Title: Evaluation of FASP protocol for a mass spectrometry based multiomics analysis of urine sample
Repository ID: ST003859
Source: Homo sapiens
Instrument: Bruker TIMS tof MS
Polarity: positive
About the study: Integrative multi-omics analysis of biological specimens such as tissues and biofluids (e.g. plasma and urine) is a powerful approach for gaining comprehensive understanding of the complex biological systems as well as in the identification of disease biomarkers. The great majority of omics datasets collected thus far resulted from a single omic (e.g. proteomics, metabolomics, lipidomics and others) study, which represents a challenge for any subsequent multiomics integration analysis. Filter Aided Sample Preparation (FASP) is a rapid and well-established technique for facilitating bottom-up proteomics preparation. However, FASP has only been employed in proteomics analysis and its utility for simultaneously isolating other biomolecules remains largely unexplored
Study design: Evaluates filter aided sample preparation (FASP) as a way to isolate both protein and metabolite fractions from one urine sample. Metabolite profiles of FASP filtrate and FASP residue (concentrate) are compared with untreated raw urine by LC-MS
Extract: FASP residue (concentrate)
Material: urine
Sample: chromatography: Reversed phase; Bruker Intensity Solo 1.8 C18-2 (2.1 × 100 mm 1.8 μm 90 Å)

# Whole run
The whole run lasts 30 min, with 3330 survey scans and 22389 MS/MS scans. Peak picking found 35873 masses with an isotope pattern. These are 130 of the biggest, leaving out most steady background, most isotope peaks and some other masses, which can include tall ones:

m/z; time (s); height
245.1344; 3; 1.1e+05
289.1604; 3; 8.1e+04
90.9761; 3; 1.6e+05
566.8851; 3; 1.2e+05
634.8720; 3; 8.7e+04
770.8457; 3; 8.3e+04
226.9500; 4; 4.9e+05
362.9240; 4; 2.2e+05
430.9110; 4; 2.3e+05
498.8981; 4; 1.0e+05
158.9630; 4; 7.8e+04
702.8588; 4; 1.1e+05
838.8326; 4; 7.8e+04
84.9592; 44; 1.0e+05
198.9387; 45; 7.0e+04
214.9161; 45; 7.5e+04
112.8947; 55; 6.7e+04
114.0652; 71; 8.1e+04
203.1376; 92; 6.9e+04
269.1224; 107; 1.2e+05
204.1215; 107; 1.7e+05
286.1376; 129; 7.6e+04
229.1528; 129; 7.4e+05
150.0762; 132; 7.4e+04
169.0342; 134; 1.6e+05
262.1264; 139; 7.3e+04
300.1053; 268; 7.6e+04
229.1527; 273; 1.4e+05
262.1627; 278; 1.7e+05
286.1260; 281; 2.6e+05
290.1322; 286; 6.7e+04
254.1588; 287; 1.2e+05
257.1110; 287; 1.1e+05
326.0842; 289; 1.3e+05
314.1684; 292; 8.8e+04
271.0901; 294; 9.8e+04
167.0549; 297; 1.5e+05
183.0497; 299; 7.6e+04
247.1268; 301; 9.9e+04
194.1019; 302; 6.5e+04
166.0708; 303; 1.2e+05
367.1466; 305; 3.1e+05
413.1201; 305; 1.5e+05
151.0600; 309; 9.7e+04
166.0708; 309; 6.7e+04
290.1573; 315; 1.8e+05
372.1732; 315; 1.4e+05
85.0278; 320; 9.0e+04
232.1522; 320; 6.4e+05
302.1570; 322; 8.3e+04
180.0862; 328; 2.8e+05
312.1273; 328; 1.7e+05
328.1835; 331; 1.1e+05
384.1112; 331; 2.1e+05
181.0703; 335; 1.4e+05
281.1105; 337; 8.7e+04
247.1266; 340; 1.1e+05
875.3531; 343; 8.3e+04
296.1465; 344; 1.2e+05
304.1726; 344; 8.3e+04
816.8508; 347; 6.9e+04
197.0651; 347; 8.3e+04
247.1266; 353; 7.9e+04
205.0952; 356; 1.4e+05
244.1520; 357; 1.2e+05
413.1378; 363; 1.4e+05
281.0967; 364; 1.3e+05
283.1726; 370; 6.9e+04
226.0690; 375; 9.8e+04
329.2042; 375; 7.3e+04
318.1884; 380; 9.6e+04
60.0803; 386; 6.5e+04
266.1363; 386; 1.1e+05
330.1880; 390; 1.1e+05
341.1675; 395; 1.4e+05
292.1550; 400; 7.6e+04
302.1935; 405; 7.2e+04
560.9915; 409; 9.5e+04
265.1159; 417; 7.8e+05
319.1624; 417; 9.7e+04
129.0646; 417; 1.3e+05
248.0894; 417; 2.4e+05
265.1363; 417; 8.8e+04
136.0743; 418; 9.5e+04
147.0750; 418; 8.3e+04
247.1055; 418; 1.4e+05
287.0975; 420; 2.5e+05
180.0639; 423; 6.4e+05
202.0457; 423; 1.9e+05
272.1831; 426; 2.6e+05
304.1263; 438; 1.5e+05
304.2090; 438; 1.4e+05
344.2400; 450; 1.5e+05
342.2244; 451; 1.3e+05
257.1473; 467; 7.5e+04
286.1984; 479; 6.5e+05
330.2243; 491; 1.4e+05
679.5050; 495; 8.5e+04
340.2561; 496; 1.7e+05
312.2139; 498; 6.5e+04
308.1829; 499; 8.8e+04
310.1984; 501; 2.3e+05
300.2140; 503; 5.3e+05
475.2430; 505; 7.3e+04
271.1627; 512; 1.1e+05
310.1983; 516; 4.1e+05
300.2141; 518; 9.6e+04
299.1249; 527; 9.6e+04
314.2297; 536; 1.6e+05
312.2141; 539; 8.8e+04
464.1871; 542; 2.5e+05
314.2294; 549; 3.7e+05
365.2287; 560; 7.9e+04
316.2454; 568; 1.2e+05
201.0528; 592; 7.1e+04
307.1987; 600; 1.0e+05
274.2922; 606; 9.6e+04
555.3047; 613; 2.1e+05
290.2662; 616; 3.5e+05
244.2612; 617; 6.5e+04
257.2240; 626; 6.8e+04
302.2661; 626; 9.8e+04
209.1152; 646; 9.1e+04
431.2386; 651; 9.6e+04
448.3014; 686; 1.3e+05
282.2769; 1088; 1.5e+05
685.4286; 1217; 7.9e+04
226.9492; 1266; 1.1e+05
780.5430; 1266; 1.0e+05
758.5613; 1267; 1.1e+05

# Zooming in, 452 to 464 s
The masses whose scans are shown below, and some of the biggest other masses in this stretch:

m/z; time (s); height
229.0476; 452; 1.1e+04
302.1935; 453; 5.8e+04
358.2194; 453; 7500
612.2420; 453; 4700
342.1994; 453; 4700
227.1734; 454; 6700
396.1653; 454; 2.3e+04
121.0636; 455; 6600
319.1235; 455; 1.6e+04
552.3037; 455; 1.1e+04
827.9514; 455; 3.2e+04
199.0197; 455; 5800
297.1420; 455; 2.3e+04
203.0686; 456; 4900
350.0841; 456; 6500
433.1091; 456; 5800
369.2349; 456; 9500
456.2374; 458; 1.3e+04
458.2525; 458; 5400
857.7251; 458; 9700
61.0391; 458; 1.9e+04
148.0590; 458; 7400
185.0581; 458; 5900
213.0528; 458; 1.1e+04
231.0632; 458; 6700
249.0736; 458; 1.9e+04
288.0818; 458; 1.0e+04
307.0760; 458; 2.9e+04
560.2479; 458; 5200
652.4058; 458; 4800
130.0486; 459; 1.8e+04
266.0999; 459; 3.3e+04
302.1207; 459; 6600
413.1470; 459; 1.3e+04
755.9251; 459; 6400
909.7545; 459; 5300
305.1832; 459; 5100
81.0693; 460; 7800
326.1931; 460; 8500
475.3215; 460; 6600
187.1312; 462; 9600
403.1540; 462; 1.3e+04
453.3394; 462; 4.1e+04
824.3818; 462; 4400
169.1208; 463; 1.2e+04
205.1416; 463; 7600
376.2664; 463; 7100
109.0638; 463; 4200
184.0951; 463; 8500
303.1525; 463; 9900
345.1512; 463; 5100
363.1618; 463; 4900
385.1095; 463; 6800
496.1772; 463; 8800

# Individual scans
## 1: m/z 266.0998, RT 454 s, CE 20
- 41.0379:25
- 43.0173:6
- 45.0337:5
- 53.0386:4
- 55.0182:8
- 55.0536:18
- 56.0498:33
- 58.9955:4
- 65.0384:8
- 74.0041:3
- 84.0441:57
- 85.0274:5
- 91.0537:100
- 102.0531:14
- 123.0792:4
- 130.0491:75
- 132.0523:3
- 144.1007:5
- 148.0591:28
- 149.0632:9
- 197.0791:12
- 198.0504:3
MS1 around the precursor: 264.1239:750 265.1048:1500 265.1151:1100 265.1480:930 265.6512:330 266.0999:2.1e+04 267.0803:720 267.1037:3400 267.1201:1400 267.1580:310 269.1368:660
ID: Tentatively N-Phenylacetylglutamic acid, O=C(O)CCC(NC(=O)Cc1ccccc1)C(=O)O or a related isomer (C13H15NO5, [M+H]+).
Structure candidates for C13H15NO5 [M+H]+, most likely first: N-Phenylacetylglutamic acid, O=C(O)CCC(NC(=O)Cc1ccccc1)C(=O)O, p=37% | something else, p=63%

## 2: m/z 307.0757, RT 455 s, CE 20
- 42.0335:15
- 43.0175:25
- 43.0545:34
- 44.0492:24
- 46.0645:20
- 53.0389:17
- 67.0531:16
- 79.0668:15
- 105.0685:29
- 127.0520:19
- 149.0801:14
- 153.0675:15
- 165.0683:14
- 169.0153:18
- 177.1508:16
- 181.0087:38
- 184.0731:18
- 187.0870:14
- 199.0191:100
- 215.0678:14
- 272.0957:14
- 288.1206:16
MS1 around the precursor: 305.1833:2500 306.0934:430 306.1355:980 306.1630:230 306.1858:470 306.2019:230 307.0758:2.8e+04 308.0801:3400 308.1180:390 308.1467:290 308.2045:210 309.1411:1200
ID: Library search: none. Formula: undetermined. Fragments with one fitting formula: 149.0801 C6H13O4+, 46.0645 C2H8N+, 44.0492 C2H6N+, 43.0175 C2H3O+, 42.0335 C2H4N+.

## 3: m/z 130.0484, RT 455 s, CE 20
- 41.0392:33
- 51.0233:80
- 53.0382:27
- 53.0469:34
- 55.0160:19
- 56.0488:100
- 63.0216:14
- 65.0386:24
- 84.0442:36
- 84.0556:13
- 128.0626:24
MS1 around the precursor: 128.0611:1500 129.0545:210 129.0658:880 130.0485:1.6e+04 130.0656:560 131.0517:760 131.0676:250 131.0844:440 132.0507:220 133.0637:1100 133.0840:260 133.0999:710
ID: Likely formula C5H7NO3 ([M+H]+, ion C5H8NO3+).
Structure candidates for C5H7NO3 [M+H]+, most likely first: Pyroglutamic acid, O=C1CCC(C(=O)O)N1, p=12% | 4-hydroxy-2,3-dihydro-1H-pyrrole-2-carboxylic acid, O=C(O)C1CC(O)=CN1, p=11% | 3,6-dihydro-2H-oxazine-6-carboxylic acid, O=C(O)C1C=CCNO1, p=6% | 6-oxa-1-azabicyclo[3.1.0]hexane-2-carboxylic acid, O=C(O)C1CCC2ON21, p=4% | 2-amino-3-oxopent-4-enoic acid, C=CC(=O)C(N)C(=O)O, p=3% | something else, p=64%

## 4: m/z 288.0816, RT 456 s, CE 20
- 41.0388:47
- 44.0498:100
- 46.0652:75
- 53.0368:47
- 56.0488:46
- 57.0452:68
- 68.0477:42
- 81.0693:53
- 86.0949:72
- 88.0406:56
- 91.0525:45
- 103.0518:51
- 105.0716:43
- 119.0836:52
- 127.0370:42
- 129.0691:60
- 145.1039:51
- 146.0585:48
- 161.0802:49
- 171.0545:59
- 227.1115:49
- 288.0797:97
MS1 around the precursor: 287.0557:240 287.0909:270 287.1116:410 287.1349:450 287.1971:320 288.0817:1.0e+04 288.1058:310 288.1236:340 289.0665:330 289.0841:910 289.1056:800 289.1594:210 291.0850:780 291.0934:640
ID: Appears at about the same time as scan 1, and the two masses fit one molecule, C13H15NO5, as [M+H]+ there and [M+Na]+ here. From this scan alone: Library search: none. Formula: undetermined. Fragments with one fitting formula: 129.0691 C10H9+, 81.0693 C6H9+, 56.0488 C3H6N+, 46.0652 C2H8N+, 41.0388 C3H5+.

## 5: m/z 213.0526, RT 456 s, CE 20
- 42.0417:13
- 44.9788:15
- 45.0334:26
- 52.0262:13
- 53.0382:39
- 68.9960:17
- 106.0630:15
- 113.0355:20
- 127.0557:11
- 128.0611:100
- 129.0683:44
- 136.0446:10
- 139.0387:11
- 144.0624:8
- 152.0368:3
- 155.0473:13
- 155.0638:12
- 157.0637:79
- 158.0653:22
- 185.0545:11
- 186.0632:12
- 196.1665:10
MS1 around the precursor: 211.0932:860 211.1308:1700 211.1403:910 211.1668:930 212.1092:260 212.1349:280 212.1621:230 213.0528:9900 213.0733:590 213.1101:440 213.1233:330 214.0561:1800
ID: Best ion formula, uncertain: C13H9O3+.
Structure candidates for C13H8O3 [M+H]+, most likely first: Depsidone, O=C1Oc2ccccc2Oc2ccccc21, p=15% | 3-methylbenzo[g][1]benzofuran-4,5-dione, Cc1coc2c1C(=O)C(=O)c1ccccc1-2, p=5% | something else, p=80%

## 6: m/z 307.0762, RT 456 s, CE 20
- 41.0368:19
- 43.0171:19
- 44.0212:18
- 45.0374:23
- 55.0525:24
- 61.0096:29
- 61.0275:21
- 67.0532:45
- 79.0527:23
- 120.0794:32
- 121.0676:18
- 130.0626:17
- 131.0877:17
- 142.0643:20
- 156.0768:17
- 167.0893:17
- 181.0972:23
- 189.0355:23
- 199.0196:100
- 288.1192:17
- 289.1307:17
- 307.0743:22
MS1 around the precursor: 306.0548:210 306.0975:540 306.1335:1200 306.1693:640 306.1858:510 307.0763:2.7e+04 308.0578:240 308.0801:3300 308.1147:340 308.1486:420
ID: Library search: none. Formula: undetermined. Fragments with one fitting formula: 67.0532 C5H7+, 61.0275 C2H5O2+, 43.0171 C2H3O+.

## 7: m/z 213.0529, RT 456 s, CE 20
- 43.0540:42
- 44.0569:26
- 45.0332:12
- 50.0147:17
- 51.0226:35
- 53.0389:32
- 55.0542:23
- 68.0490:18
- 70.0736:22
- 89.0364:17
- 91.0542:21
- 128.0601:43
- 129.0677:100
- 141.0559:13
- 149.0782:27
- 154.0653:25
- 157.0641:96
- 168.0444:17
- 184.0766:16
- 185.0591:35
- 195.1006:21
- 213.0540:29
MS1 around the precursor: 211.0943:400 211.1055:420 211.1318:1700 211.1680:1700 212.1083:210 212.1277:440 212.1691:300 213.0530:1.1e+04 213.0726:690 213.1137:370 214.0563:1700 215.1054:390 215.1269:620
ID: Best ion formula, uncertain: C13H9O3+.

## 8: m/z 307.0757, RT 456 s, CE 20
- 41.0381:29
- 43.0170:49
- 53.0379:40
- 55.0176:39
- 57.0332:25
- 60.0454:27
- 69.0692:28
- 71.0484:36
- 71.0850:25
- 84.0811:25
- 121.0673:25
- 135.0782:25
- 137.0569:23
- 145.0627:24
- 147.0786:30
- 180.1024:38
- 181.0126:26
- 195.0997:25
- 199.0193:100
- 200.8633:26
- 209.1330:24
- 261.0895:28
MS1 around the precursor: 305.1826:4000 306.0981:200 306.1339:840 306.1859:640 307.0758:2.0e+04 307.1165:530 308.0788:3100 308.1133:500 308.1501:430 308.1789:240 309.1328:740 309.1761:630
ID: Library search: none. Formula: undetermined. Fragments with one fitting formula: 71.0484 C4H7O+, 69.0692 C5H9+, 55.0176 C3H3O+, 53.0379 C4H5+, 41.0381 C3H5+.

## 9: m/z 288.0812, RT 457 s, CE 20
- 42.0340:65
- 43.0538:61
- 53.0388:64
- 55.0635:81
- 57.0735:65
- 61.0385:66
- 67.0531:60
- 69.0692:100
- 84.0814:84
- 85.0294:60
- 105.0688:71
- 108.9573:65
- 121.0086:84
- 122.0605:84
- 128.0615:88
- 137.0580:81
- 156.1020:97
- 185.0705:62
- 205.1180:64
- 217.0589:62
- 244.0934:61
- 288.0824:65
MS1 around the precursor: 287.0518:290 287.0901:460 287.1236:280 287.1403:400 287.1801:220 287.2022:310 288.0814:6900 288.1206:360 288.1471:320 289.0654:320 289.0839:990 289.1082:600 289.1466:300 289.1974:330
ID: Appears at about the same time as scan 1, and the two masses fit one molecule, C13H15NO5, as [M+H]+ there and [M+Na]+ here. The ion is then C13H15NNaO5+.

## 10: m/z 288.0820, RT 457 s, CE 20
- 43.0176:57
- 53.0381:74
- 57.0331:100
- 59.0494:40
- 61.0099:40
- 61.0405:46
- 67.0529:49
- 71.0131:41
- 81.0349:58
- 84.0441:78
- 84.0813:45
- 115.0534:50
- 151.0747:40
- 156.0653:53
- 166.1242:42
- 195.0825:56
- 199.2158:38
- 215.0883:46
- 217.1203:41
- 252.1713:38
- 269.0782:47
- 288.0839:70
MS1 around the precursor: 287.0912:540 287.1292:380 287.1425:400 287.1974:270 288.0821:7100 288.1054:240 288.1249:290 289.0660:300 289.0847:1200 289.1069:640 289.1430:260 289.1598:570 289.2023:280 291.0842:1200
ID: Appears at about the same time as scan 1, and the two masses fit one molecule, C13H15NO5, as [M+H]+ there and [M+Na]+ here. From this scan alone: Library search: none. Formula: undetermined. Fragments with one fitting formula: 115.0534 C9H7+, 84.0441 C4H6NO+, 57.0331 C3H5O+, 53.0381 C4H5+, 43.0176 C2H3O+. Possible markers: 84.0441 (glutamate or glutamine fragment).

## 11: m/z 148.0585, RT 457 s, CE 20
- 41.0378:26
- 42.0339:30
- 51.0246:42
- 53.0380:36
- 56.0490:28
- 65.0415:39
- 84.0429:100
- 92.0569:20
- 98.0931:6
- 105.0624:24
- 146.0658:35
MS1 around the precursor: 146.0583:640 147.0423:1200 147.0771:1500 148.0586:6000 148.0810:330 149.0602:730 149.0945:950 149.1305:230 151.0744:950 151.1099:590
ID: Comes out with scan 1, which has this ion among its fragments, so it may be a piece formed before the scan. Without that clue: Composition C5H10NO4+; not identified further. A better scan would help confirm this.
Structure candidates for C5H9NO4 [M+H]+, most likely first: glutamic acid, NC(CCC(=O)O)C(=O)O, p=21% | 3-(Carboxymethylamino)propanoic acid, O=C(O)CCNCC(=O)O, p=4% | something else, p=75%

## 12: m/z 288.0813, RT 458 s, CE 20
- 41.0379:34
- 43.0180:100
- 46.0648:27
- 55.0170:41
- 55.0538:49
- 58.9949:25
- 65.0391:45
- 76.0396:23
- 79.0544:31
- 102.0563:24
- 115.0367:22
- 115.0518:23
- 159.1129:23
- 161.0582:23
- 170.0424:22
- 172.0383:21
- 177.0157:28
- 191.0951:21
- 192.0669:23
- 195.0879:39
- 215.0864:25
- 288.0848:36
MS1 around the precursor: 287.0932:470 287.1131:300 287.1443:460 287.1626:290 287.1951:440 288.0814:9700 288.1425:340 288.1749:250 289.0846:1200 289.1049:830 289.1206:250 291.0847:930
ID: Elutes with scan 1, and the two masses fit one molecule, C13H15NO5, as [M+H]+ there and [M+Na]+ here. Tentatively N-Phenylacetylglutamic acid, O=C(O)CCC(NC(=O)Cc1ccccc1)C(=O)O or a related isomer (C13H15NO5, [M+Na]+). Another ion of the same compound would help confirm this.

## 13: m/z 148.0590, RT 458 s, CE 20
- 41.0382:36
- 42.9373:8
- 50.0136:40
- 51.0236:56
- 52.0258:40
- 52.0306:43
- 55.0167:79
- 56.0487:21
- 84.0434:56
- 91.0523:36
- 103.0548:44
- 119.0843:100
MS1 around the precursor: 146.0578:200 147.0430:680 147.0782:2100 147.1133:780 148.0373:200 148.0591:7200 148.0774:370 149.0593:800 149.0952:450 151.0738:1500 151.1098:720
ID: Comes out with scan 1, which has this ion among its fragments, so it may be a piece formed before the scan. Without that clue: Composition C5H10NO4+; not identified further.

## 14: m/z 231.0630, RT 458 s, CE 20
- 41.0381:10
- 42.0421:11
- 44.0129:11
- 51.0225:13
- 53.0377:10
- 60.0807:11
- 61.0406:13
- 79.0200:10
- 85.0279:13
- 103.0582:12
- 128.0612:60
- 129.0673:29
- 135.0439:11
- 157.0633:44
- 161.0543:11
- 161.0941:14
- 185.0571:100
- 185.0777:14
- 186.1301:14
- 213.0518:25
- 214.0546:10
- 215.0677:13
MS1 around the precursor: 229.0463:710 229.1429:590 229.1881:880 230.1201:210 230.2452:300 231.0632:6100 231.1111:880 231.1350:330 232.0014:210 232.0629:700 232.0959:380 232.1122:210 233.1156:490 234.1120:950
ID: Composition C13H11O4+; not identified further.

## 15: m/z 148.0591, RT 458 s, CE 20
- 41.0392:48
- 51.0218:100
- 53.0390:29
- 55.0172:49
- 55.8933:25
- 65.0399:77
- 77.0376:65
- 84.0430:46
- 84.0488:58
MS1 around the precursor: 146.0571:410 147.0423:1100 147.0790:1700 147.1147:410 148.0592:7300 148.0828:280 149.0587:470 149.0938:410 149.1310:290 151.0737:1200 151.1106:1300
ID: Comes out with scan 1, which has this ion among its fragments, so it may be a piece formed before the scan. From this scan alone: Likely formula C5H9NO4 ([M+H]+, ion C5H10NO4+).
Structure candidates for C5H9NO4 [M+H]+, most likely first: glutamic acid, NC(CCC(=O)O)C(=O)O, p=26% | 3-(Carboxymethylamino)propanoic acid, O=C(O)CCNCC(=O)O, p=5% | 4-amino-4-(dioxiran-3-yl)butanoic acid, NC(CCC(=O)O)C1OO1, p=3% | something else, p=66%

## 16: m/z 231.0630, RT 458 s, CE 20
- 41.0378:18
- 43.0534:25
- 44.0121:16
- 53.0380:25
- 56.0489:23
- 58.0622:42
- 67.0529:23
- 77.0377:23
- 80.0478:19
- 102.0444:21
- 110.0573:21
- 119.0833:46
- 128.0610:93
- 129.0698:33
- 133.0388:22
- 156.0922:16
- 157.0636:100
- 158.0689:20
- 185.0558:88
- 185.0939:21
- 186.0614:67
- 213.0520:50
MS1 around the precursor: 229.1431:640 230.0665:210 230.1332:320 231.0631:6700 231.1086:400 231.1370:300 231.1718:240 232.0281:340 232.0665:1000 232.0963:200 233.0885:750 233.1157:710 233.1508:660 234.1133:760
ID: Composition C13H11O4+; not identified further.

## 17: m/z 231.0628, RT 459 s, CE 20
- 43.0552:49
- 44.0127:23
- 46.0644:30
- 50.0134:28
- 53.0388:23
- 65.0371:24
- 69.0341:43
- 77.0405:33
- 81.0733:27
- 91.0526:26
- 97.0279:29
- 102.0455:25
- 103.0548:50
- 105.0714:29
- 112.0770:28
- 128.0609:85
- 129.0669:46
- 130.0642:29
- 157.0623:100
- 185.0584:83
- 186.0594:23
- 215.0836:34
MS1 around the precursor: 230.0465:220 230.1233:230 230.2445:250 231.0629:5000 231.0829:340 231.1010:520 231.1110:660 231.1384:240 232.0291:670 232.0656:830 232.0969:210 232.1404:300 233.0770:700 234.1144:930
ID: Composition C13H11O4+; not identified further. Much of the strong signal is not assigned to this ion.

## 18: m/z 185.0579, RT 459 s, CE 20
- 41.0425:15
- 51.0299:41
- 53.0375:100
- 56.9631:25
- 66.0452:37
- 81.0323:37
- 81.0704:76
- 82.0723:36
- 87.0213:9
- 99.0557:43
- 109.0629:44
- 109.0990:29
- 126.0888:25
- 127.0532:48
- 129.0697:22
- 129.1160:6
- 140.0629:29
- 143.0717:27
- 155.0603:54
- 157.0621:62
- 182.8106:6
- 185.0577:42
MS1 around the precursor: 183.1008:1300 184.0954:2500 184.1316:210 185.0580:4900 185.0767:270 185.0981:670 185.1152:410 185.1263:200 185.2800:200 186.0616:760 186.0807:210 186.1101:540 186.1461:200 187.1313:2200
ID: Best ion formula, uncertain: C12H9O2+.

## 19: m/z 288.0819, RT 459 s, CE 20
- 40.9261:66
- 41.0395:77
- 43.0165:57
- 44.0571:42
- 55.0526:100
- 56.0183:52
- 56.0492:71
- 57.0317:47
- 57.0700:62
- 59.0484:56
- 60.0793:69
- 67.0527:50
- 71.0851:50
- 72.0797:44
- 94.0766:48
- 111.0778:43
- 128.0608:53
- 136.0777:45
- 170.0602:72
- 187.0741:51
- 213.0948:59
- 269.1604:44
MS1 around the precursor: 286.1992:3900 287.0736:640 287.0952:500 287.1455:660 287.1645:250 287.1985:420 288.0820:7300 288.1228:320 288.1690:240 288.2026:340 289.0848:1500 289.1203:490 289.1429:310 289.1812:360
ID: Appears at about the same time as scan 1, and together they fit one molecule, C13H15NO5, as [M+H]+ there and [M+Na]+ here. That would make the ion C13H15NNaO5+.

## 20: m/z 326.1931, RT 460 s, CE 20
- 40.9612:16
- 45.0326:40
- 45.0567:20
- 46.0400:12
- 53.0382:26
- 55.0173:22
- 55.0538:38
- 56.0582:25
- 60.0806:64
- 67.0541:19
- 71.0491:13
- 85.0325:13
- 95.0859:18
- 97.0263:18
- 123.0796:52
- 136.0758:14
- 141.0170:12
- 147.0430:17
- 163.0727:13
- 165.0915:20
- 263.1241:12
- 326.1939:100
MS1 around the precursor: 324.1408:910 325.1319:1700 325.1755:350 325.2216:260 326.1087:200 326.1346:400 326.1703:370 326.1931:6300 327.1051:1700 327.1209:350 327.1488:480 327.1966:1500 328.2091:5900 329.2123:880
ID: Best ion formula, uncertain: C17H28NO5+. This spectrum alone may not be enough to confirm it.

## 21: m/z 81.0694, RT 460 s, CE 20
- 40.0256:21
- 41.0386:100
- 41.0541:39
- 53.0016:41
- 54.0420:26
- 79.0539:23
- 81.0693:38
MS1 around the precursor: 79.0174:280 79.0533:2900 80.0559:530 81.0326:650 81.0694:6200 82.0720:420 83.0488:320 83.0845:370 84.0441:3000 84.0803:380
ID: Composition C6H9+; not identified further. A better scan would help confirm this.

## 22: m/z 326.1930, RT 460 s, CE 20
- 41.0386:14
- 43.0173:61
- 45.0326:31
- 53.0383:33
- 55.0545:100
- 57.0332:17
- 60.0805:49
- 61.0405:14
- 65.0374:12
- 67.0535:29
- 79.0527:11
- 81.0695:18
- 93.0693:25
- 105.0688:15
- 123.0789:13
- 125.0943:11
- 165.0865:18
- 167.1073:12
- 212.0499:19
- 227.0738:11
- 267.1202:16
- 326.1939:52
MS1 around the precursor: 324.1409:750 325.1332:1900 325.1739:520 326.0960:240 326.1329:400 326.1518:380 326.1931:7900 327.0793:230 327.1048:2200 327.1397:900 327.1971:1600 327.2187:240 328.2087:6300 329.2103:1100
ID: Best ion formula, uncertain: C17H28NO5+.

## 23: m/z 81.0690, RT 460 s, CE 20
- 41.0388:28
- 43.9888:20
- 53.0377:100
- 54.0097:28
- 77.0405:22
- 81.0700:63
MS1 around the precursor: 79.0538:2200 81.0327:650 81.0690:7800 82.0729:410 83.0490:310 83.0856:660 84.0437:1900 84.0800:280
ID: Composition C6H9+; not identified further.

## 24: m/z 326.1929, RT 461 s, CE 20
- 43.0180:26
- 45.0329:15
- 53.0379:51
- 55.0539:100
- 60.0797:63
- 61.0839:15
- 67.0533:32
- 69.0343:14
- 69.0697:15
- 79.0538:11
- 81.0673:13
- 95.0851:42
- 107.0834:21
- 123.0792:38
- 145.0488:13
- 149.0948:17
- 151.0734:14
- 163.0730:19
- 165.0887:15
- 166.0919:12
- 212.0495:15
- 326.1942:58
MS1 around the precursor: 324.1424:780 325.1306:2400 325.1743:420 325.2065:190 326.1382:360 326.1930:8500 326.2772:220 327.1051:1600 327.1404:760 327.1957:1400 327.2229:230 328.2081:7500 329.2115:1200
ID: Best ion formula, uncertain: C17H28NO5+.

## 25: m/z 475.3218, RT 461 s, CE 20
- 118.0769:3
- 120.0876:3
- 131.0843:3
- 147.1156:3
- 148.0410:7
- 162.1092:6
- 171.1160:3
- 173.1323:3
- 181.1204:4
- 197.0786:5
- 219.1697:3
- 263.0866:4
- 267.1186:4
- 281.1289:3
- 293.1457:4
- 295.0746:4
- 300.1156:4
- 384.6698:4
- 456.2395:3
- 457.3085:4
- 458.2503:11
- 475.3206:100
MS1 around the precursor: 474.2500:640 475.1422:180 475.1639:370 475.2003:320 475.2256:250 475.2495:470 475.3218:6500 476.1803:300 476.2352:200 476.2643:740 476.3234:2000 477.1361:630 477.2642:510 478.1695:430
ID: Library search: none. Formula: undetermined. Fragments with one fitting formula: 171.1160 C13H15+, 147.1156 C11H15+, 131.0843 C10H11+.

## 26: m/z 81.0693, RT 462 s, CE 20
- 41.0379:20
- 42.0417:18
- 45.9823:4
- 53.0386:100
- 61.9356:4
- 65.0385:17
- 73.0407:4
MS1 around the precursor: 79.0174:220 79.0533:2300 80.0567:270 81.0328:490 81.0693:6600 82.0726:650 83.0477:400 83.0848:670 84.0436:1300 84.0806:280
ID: Best ion formula, uncertain: C6H9+.

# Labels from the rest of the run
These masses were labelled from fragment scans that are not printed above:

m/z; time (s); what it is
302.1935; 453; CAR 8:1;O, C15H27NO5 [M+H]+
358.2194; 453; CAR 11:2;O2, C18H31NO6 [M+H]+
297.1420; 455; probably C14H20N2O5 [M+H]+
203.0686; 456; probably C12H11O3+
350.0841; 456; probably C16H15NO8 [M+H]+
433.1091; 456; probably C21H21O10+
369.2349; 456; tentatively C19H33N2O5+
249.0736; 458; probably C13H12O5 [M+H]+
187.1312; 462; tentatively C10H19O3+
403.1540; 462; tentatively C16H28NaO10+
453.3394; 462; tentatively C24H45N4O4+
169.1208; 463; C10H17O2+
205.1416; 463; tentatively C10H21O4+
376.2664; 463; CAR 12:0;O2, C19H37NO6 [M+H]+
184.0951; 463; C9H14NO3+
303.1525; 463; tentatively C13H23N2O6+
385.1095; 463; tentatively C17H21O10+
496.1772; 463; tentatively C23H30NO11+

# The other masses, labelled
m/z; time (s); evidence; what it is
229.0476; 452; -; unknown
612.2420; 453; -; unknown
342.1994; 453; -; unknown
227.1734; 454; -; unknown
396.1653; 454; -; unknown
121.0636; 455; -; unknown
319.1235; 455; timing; probably [M+Na]+ of the molecule that gives 297.1420 (C14H20N2O5)
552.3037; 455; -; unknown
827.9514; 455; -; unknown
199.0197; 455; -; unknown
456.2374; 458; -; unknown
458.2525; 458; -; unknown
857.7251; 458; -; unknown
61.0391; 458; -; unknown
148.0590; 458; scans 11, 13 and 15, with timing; C5H10NO4+, probably an in-source fragment of the molecule that gives 266.0999 (tentatively N-Phenylacetylglutamic acid or an isomer)
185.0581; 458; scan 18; tentatively C12H9O2+
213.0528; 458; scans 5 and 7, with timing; probably [M+H-2H2O]+ of the molecule that gives 249.0736 (C13H12O5)
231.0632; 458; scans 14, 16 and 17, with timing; probably [M+H-H2O]+ of the molecule that gives 249.0736 (C13H12O5)
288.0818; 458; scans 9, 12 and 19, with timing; probably [M+Na]+ of the molecule that gives 266.0999 (tentatively N-Phenylacetylglutamic acid or an isomer)
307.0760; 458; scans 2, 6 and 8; unknown
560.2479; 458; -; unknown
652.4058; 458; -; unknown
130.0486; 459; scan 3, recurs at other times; probably C5H7NO3 [M+H]+ (perhaps background, or a peak's tail)
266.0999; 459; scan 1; tentatively N-Phenylacetylglutamic acid or an isomer, C13H15NO5 [M+H]+
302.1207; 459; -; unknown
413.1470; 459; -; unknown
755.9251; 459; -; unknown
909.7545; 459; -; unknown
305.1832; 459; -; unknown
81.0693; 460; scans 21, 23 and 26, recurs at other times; probably C6H9+ (perhaps background, or a peak's tail)
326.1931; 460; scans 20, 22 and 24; tentatively C17H28NO5+
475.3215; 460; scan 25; unknown
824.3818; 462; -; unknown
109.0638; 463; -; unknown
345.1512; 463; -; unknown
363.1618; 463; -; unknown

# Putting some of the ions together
- At 455 s, 2 masses probably come from one molecule, C14H20N2O5: 297.1420 [M+H]+ and 319.1235 [M+Na]+.
- At 458 s, 3 masses probably come from one molecule, C13H12O5: 249.0736 [M+H]+, 231.0632 [M+H-H2O]+ and 213.0528 [M+H-2H2O]+.
- At 459 s, 3 masses probably come from one molecule, tentatively N-Phenylacetylglutamic acid or an isomer (C13H15NO5): 266.0999 [M+H]+, 288.0818 [M+Na]+ and 148.0590 fragment.